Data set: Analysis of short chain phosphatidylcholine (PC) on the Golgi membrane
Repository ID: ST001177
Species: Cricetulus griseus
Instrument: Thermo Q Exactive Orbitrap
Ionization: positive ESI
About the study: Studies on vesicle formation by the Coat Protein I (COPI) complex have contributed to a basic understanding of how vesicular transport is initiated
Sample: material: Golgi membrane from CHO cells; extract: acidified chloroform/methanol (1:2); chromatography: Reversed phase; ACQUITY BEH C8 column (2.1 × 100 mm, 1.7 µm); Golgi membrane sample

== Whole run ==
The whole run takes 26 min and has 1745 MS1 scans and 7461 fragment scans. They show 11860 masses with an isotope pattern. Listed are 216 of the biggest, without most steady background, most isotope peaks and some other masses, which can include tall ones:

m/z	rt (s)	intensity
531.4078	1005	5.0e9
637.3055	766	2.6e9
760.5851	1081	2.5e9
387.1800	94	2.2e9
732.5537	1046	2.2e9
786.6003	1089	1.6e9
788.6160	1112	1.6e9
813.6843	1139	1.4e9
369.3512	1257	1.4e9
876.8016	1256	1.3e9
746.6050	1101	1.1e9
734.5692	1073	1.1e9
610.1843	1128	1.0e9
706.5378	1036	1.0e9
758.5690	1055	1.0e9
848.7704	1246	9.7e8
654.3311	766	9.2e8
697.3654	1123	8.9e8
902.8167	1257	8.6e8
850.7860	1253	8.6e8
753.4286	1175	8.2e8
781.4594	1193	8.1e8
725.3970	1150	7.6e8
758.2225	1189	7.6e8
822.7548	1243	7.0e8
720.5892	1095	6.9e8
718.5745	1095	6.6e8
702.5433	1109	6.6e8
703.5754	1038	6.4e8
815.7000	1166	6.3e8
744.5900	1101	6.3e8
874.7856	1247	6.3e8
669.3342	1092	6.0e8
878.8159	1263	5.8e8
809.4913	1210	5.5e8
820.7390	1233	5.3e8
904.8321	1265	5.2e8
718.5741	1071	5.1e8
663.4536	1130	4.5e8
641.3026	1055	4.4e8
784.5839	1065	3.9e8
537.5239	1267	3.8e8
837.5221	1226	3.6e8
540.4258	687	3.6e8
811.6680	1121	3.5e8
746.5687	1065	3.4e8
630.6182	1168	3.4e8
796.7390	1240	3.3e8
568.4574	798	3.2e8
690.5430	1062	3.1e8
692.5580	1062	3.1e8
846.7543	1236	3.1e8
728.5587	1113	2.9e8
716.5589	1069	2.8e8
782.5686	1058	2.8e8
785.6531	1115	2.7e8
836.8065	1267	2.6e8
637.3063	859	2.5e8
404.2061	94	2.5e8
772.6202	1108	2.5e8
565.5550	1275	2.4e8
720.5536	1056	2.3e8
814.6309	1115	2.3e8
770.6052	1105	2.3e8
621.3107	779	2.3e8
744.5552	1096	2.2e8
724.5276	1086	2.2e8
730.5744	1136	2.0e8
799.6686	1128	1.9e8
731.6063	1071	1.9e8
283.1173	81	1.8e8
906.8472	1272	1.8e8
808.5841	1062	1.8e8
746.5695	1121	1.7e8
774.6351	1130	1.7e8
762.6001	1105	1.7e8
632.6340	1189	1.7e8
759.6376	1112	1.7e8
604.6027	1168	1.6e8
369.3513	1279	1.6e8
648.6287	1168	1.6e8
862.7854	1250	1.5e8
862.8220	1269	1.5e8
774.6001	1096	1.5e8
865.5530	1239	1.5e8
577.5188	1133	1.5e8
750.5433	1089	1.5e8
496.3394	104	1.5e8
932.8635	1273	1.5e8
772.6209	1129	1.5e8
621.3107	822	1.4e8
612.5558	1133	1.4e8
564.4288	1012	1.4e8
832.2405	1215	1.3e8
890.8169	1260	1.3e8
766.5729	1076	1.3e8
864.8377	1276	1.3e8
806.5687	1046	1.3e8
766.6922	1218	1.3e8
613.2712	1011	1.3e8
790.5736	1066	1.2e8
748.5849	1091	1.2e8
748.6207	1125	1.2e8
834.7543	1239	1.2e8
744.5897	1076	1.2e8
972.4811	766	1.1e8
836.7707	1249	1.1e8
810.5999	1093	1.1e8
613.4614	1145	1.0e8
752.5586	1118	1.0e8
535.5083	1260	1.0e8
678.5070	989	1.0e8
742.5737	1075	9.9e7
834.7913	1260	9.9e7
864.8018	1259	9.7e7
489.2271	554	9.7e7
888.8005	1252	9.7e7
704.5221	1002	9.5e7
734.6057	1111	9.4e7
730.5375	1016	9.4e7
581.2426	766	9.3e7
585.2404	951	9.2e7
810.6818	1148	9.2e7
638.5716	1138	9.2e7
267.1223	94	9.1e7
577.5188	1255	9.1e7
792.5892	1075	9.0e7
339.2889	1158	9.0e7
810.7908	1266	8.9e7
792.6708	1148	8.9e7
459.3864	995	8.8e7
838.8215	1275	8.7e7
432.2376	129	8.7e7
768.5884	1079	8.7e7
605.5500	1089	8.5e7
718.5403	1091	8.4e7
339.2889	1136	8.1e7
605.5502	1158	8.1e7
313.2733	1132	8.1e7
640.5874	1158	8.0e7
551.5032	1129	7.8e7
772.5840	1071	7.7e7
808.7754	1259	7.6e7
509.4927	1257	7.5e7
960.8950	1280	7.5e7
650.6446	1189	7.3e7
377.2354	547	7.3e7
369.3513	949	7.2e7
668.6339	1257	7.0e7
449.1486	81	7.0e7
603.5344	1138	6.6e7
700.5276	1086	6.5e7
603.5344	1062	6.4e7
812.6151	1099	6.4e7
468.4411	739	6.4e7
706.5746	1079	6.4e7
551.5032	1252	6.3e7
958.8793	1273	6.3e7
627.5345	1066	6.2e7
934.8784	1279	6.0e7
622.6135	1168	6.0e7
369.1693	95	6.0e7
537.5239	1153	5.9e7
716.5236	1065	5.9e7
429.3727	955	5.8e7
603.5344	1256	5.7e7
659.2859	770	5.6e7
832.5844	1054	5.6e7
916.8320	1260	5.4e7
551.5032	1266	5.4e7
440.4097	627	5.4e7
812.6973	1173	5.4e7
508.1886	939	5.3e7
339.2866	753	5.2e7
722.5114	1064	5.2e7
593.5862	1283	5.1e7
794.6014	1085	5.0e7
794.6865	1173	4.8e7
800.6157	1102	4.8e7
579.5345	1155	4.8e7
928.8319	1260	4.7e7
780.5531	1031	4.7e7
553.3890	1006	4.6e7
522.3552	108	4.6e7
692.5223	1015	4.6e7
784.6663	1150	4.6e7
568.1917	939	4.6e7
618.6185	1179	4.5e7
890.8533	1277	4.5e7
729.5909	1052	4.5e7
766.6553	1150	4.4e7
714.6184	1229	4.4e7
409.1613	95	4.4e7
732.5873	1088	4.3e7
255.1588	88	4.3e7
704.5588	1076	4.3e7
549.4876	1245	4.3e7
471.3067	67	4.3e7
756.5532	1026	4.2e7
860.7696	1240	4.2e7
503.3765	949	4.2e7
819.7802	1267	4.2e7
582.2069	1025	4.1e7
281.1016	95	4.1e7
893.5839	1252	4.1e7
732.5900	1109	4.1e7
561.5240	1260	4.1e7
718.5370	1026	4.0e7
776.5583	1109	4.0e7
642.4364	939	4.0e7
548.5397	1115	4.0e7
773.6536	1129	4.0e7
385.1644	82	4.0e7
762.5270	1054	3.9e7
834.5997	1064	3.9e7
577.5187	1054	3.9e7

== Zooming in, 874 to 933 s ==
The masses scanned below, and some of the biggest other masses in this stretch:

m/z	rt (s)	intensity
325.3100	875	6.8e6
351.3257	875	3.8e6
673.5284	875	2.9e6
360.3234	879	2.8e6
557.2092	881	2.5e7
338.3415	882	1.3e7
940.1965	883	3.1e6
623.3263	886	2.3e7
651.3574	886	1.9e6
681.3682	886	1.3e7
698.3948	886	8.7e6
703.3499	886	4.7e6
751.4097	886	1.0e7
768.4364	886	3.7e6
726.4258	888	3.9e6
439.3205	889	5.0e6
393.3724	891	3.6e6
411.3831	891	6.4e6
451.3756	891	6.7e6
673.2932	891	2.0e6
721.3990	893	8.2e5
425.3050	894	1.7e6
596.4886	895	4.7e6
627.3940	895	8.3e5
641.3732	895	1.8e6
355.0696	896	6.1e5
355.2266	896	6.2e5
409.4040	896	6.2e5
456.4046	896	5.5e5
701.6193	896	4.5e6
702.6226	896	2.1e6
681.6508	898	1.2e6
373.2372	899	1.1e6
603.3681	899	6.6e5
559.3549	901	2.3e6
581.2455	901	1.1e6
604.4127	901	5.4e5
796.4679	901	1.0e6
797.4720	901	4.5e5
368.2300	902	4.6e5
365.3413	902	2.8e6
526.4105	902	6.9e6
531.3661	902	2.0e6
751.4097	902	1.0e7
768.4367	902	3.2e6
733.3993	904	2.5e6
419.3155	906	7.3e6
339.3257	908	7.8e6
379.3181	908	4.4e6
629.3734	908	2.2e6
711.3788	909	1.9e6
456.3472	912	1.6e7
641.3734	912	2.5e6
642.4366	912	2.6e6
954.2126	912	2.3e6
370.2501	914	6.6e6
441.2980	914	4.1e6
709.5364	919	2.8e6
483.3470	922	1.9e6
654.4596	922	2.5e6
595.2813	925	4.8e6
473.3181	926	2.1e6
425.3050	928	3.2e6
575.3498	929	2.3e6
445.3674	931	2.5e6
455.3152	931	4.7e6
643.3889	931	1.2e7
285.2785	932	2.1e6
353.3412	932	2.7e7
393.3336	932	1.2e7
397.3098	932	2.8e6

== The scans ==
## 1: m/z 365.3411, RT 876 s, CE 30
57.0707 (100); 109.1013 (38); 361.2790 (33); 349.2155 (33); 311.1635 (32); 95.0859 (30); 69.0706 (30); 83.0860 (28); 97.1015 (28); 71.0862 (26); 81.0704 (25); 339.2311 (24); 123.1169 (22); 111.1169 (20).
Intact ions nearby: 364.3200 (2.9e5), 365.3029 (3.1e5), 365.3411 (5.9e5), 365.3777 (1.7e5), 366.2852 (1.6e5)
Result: C24H45O2+; most likely C24H44O2 as [M+H]+. No structure assigned. The spectrum may be mixed.
Peak assignments: 57.0707: C4H9+ | 69.0706: C5H9+ | 71.0862: C5H11+ | 81.0704: C6H9+ | 83.0860: C6H11+ | 95.0859: C7H11+ | 97.1015: C7H13+ | 109.1013: C8H13+ | 111.1169: C8H15+

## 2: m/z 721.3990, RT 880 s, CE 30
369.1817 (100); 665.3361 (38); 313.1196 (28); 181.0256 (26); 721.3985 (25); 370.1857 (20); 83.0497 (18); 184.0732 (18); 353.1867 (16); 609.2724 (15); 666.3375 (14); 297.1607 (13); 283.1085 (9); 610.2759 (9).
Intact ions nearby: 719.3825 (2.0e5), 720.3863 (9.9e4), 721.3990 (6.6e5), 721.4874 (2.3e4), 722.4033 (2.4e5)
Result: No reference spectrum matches. No formula scored well. Precursor loses C4H8 to 665.3361. By mass alone: 83.0497 C5H7O+.

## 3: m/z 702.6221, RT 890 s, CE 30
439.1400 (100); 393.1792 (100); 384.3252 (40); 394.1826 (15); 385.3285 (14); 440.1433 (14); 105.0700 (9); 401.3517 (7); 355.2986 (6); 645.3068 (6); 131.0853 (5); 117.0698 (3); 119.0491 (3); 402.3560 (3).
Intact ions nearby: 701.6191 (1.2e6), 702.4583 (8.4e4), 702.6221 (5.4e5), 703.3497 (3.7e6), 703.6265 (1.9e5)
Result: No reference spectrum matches. No formula scored well. By mass alone: 131.0853 C10H11+, 105.0700 C8H9+. The spectrum may be mixed.

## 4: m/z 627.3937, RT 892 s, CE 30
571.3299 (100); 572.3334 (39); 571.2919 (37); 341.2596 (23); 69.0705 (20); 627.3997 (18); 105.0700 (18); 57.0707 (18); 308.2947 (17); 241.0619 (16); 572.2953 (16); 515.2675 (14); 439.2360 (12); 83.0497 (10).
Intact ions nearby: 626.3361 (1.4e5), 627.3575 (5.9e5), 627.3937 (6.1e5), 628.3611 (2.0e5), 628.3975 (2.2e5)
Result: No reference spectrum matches. No formula scored well. By mass alone: 105.0700 C8H9+, 83.0497 C5H7O+, 69.0705 C5H9+. The spectrum may be mixed.

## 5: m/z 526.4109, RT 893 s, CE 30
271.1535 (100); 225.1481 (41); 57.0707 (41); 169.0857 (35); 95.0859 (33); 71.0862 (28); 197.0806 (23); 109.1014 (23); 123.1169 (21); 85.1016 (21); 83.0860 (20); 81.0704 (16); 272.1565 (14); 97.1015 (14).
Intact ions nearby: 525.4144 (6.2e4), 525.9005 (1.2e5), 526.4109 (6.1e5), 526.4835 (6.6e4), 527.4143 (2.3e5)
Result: C30H56NO6+; most likely C30H52O6 as [M+NH4]+. No structure assigned.
Peak assignments: 57.0707: C4H9+ | 71.0862: C5H11+ | 81.0704: C6H9+ | 83.0860: C6H11+ | 85.1016: C6H13+ | 95.0859: C7H11+ | 97.1015: C7H13+ | 109.1014: C8H13+ | 169.0857: C9H13O3+ | 197.0806: C10H13O4+ | 225.1481: C13H21O3+ | 271.1535: C14H23O5+

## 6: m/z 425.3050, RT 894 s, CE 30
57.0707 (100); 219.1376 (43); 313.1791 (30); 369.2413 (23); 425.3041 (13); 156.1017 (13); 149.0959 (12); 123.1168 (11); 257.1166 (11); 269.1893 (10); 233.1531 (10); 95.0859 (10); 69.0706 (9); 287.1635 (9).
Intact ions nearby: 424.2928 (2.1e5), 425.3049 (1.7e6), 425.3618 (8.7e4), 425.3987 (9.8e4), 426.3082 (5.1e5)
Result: Best ion formula, uncertain: C28H41O3+.
Peak assignments: 57.0707: C4H9+ | 69.0706: C5H9+ | 95.0859: C7H11+ | 149.0959: C10H13O+ | 219.1376: C14H19O2+ | 233.1531: C15H21O2+ | 425.3041: C28H41O3+ precursor

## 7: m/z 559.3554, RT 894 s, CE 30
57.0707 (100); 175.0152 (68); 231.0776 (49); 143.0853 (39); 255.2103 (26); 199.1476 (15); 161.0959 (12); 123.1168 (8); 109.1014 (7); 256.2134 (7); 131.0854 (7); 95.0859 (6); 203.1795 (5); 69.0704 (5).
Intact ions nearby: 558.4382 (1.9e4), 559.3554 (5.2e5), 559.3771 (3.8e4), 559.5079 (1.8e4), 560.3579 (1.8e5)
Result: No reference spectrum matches. No formula scored well. By mass alone: 143.0853 C11H11+, 131.0854 C10H11+, 109.1014 C8H13+, 95.0859 C7H11+, 69.0704 C5H9+.

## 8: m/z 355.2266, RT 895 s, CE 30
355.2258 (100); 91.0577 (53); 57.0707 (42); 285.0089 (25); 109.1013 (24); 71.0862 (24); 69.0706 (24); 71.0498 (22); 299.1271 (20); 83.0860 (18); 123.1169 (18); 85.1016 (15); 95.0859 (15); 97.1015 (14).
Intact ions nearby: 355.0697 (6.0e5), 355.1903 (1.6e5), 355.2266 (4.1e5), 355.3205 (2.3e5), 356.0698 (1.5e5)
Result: Best ion formula, uncertain: C23H31O3+. This spectrum alone may not be enough to confirm it. The spectrum may be mixed.
Peak assignments: 57.0707: C4H9+ | 69.0706: C5H9+ | 71.0498: C4H7O+ | 71.0862: C5H11+ | 83.0860: C6H11+ | 85.1016: C6H13+ | 95.0859: C7H11+ | 97.1015: C7H13+ | 109.1013: C8H13+ | 355.2258: C23H31O3+ precursor

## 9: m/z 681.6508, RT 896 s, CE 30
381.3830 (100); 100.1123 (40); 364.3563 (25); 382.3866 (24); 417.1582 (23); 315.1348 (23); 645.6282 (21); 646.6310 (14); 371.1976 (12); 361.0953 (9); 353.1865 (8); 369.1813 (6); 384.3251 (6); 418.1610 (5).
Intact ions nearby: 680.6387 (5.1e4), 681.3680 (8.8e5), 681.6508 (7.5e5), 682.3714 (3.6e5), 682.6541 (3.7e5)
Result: Best ion formula, uncertain: C42H85N2O4+. The spectrum may be mixed.

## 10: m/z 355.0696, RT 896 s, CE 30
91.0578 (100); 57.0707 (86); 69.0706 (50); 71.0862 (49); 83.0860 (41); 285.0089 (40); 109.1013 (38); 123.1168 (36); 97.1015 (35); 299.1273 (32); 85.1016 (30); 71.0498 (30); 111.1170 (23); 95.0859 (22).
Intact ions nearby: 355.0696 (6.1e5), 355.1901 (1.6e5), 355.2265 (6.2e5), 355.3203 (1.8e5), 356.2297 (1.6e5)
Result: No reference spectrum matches. No formula scored well. By mass alone: 111.1170 C8H15+, 109.1013 C8H13+, 97.1015 C7H13+, 95.0859 C7H11+, 85.1016 C6H13+, 83.0860 C6H11+, 71.0862 C5H11+, 71.0498 C4H7O+, 69.0706 C5H9+. The spectrum may be mixed.

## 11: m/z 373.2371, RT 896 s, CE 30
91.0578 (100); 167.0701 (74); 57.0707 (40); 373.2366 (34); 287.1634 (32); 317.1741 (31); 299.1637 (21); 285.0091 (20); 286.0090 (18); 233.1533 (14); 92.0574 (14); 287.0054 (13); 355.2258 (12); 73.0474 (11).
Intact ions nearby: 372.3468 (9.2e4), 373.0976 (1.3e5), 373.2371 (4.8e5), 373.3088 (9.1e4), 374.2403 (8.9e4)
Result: Best ion formula, uncertain: C23H33O4+.

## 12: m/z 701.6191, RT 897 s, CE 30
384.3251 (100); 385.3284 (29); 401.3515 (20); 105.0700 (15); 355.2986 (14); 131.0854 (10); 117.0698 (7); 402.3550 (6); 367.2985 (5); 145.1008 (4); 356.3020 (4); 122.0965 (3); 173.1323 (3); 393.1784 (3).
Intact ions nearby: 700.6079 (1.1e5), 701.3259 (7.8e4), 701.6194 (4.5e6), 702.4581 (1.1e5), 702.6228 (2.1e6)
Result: Tentatively CCCCCCC(O)CCCCCCCCCCC(=O)NCc1cccc(CNC(=O)CCCCCCCCCCC(O)CCCCCC)c1 or a related isomer (C44H80N2O4, [M+H]+). Class: Fatty Acyls.
Peak assignments: 105.0700: C8H9+ | 117.0698: C9H9+ | 131.0854: C10H11+

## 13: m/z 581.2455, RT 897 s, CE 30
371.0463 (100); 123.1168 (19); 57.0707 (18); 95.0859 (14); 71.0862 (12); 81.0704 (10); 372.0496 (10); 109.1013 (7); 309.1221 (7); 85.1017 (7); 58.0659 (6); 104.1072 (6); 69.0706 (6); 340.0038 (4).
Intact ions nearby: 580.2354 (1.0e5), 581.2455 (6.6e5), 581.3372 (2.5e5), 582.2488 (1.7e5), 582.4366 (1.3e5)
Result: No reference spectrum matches. No formula scored well. By mass alone: 109.1013 C8H13+, 104.1072 C5H14NO+, 95.0859 C7H11+, 85.1017 C6H13+, 81.0704 C6H9+, 71.0862 C5H11+, 69.0706 C5H9+.

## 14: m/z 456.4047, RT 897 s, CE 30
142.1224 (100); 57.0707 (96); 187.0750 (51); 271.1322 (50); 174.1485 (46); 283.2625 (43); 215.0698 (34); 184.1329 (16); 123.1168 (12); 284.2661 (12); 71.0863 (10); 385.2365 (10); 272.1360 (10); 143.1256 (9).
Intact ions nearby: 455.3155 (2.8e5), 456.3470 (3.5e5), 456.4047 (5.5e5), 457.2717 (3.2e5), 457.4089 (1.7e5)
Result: Best ion formula, uncertain: C27H54NO4+.
Peak assignments: 57.0707: C4H9+ | 71.0863: C5H11+ | 142.1224: C8H16NO+ | 174.1485: C9H20NO2+ | 184.1329: C10H18NO2+

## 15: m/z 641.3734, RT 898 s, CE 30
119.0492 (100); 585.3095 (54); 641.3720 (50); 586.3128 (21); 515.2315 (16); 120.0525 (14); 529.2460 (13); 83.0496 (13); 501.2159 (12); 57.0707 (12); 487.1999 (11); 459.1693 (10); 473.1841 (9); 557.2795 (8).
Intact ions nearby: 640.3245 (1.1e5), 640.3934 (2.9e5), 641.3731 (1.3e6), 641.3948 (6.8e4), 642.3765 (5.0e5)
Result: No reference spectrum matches. No formula scored well. By mass alone: 83.0496 C5H7O+.

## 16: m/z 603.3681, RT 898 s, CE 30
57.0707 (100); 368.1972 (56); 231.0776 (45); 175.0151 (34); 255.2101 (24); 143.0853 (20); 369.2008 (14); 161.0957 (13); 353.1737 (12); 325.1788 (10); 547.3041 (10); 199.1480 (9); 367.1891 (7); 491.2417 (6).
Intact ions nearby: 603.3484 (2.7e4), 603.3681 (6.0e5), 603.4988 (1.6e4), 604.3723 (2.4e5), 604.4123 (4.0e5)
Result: Best ion formula, uncertain: C38H51O6+.

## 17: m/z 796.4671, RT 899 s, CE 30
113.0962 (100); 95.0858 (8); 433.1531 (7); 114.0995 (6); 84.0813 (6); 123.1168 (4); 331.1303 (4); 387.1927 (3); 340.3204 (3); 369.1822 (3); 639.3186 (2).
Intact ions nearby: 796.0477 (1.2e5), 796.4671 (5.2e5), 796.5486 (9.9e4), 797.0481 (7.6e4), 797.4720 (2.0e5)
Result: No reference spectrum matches. No formula scored well. By mass alone: 113.0962 C7H13O+, 95.0858 C7H11+, 84.0813 C5H10N+.

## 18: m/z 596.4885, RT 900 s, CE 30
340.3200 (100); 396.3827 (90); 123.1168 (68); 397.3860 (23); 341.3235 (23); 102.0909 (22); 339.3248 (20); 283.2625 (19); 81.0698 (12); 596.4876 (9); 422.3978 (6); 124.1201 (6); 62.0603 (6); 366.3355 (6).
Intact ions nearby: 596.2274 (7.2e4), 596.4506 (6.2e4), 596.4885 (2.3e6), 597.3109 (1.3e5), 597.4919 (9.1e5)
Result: C35H66NO6+; most likely C35H65NO6 as [M+H]+. No structure assigned.

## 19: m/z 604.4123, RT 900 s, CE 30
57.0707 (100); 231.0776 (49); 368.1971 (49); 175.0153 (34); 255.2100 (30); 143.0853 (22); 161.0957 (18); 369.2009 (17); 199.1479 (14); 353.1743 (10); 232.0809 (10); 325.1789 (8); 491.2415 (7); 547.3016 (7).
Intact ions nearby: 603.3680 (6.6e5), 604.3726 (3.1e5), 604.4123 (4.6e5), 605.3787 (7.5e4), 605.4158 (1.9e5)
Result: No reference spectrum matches. No formula scored well. By mass alone: 143.0853 C11H11+.

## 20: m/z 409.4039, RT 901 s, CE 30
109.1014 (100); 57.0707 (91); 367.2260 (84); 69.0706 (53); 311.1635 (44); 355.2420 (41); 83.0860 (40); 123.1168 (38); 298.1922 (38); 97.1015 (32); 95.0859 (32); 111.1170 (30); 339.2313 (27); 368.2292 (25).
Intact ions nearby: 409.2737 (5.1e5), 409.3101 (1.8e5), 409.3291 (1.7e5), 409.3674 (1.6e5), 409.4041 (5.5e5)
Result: Best ion formula, uncertain: C27H53O2+. The spectrum may be mixed.
Peak assignments: 57.0707: C4H9+ | 69.0706: C5H9+ | 83.0860: C6H11+ | 95.0859: C7H11+ | 97.1015: C7H13+ | 109.1014: C8H13+ | 111.1170: C8H15+

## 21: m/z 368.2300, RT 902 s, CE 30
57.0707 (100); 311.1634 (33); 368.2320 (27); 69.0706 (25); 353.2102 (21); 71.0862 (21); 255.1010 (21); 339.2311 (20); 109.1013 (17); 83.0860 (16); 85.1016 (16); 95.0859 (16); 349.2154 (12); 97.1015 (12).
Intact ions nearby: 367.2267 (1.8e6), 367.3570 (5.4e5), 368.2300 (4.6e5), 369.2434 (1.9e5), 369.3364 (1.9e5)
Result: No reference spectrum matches. No formula scored well. By mass alone: 109.1013 C8H13+, 97.1015 C7H13+, 95.0859 C7H11+, 85.1016 C6H13+, 83.0860 C6H11+, 71.0862 C5H11+, 69.0706 C5H9+.

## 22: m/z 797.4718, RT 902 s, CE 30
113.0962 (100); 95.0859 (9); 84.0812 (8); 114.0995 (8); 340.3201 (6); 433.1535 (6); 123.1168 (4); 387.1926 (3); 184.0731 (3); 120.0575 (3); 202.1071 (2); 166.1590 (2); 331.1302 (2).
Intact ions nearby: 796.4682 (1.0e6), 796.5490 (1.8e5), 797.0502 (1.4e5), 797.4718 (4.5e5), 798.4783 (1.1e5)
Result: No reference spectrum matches. No formula scored well. By mass alone: 113.0962 C7H13O+, 95.0859 C7H11+, 84.0812 C5H10N+.

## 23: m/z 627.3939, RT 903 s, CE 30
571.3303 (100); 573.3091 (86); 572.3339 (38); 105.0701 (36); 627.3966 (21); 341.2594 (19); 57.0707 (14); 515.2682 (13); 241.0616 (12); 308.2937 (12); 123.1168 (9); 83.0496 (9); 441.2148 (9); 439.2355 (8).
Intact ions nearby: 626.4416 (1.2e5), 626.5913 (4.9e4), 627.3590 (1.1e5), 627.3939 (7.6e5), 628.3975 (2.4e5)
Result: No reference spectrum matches. No formula scored well. By mass alone: 105.0701 C8H9+, 83.0496 C5H7O+.

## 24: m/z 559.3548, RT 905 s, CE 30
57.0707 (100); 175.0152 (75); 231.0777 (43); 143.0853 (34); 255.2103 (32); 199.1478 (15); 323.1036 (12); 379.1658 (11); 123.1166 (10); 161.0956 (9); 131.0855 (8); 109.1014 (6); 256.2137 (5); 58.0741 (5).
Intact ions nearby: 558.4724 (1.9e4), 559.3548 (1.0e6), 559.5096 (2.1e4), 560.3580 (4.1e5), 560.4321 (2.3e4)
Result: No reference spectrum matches. No formula scored well. By mass alone: 143.0853 C11H11+, 131.0855 C10H11+, 109.1014 C8H13+.

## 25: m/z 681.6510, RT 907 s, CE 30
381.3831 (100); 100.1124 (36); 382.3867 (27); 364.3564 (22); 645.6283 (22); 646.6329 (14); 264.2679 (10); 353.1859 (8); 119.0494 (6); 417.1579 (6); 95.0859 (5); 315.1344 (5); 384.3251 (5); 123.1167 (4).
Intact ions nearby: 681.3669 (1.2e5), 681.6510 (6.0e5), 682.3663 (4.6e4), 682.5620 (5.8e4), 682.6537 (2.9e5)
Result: Ion formula C42H85N2O4+; adduct and structure open.

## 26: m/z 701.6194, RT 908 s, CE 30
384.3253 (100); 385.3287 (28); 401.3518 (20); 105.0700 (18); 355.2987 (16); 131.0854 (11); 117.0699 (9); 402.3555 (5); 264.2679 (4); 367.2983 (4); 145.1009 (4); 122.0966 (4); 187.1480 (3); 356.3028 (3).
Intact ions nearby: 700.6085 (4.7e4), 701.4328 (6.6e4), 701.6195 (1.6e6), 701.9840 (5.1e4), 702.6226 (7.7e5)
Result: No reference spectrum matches. No formula scored well. By mass alone: 131.0854 C10H11+, 117.0699 C9H9+, 105.0700 C8H9+.

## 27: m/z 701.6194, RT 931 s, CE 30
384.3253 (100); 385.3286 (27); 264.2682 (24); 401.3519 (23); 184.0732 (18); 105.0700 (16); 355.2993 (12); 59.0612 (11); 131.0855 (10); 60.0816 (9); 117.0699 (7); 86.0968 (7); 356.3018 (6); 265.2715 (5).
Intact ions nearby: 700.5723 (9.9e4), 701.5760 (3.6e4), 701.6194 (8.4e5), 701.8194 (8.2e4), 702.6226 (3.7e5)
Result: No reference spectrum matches. Candidate ion formulas, none certain: C44H81N2O4+, score 0.65. Assuming C44H81N2O4+: peaks explained: 401.3519 C26H45N2O+, 355.2993 C25H39O+, 264.2682 C18H34N+, 131.0855 C10H11+, 117.0699 C9H9+, 105.0700 C8H9+, 86.0968 C5H12N+, 60.0816 C3H10N+, 59.0612 C2H7N2+.

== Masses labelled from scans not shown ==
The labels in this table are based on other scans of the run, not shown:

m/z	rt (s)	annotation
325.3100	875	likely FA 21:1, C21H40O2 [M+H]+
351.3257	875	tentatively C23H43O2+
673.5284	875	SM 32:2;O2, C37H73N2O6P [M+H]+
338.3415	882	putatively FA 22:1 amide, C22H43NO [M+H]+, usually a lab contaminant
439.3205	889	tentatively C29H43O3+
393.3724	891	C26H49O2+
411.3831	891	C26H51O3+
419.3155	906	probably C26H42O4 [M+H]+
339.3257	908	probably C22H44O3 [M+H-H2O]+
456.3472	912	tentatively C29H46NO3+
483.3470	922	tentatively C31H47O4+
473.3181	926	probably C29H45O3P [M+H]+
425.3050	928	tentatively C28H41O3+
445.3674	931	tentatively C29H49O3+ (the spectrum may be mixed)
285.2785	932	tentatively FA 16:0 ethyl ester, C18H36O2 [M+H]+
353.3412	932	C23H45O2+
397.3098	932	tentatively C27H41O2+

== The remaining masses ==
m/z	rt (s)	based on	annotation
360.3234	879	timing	probably [M+Na]+ of the molecule that gives 338.3415 (putatively FA 22:1 amide), usually a lab contaminant
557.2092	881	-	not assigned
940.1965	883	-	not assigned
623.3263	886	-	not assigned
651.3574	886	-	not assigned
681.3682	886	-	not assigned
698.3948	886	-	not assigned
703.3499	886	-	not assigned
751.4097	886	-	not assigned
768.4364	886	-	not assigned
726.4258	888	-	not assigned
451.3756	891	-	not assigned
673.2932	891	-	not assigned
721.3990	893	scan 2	not assigned
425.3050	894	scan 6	tentatively C28H41O3+
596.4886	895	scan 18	probably C35H65NO6 [M+H]+
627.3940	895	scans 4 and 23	not assigned
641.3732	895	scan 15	not assigned
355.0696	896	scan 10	not assigned
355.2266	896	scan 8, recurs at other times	tentatively C23H31O3+ (the spectrum may be mixed) (perhaps background, or a peak's tail)
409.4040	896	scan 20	tentatively C27H53O2+ (the spectrum may be mixed)
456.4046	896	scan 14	tentatively C27H54NO4+
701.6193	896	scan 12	tentatively CCCCCCC(O)CCCCCCCCCCC(=O)NCc1cccc(CNC(=O)CCCCCCCCCCC(O)CCCCCC)c1 or an isomer, C44H80N2O4 [M+H]+, usually a lab contaminant
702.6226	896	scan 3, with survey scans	probably an isotope peak of 701.6193
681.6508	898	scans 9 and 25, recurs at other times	tentatively C42H85N2O4+ (the spectrum may be mixed) (perhaps background, or a peak's tail)
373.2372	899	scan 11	tentatively C23H33O4+
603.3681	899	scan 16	tentatively C38H51O6+
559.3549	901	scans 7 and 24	not assigned
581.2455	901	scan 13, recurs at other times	not assigned (perhaps background, or a peak's tail)
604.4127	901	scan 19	not assigned
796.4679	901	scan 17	not assigned
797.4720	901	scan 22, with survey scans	probably an isotope peak of 796.4679
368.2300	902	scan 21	not assigned
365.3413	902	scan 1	probably C24H44O2 [M+H]+ (the spectrum may be mixed)
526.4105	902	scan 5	probably C30H52O6 [M+NH4]+
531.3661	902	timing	probably [M+Na]+ of the molecule that gives 526.4105 (C30H52O6)
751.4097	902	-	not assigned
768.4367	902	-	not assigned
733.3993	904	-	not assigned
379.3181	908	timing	probably [M+Na]+ of the molecule that gives 339.3257 (C22H44O3)
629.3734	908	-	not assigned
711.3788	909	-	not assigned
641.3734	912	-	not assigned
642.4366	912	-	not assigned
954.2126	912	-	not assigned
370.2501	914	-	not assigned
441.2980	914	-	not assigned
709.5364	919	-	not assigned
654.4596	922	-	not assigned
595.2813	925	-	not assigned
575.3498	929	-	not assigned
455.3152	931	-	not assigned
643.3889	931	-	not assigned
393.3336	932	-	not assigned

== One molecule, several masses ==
- At 882 s, 2 masses probably come from one molecule, putatively FA 22:1 amide (C22H43NO), usually a lab contaminant: 338.3415 [M+H]+ and 360.3234 [M+Na]+.
- At 902 s, 2 masses probably come from one molecule, C30H52O6: 526.4105 [M+NH4]+ and 531.3661 [M+Na]+.
- At 908 s, 2 masses probably come from one molecule, C22H44O3: 339.3257 [M+H-H2O]+ and 379.3181 [M+Na]+.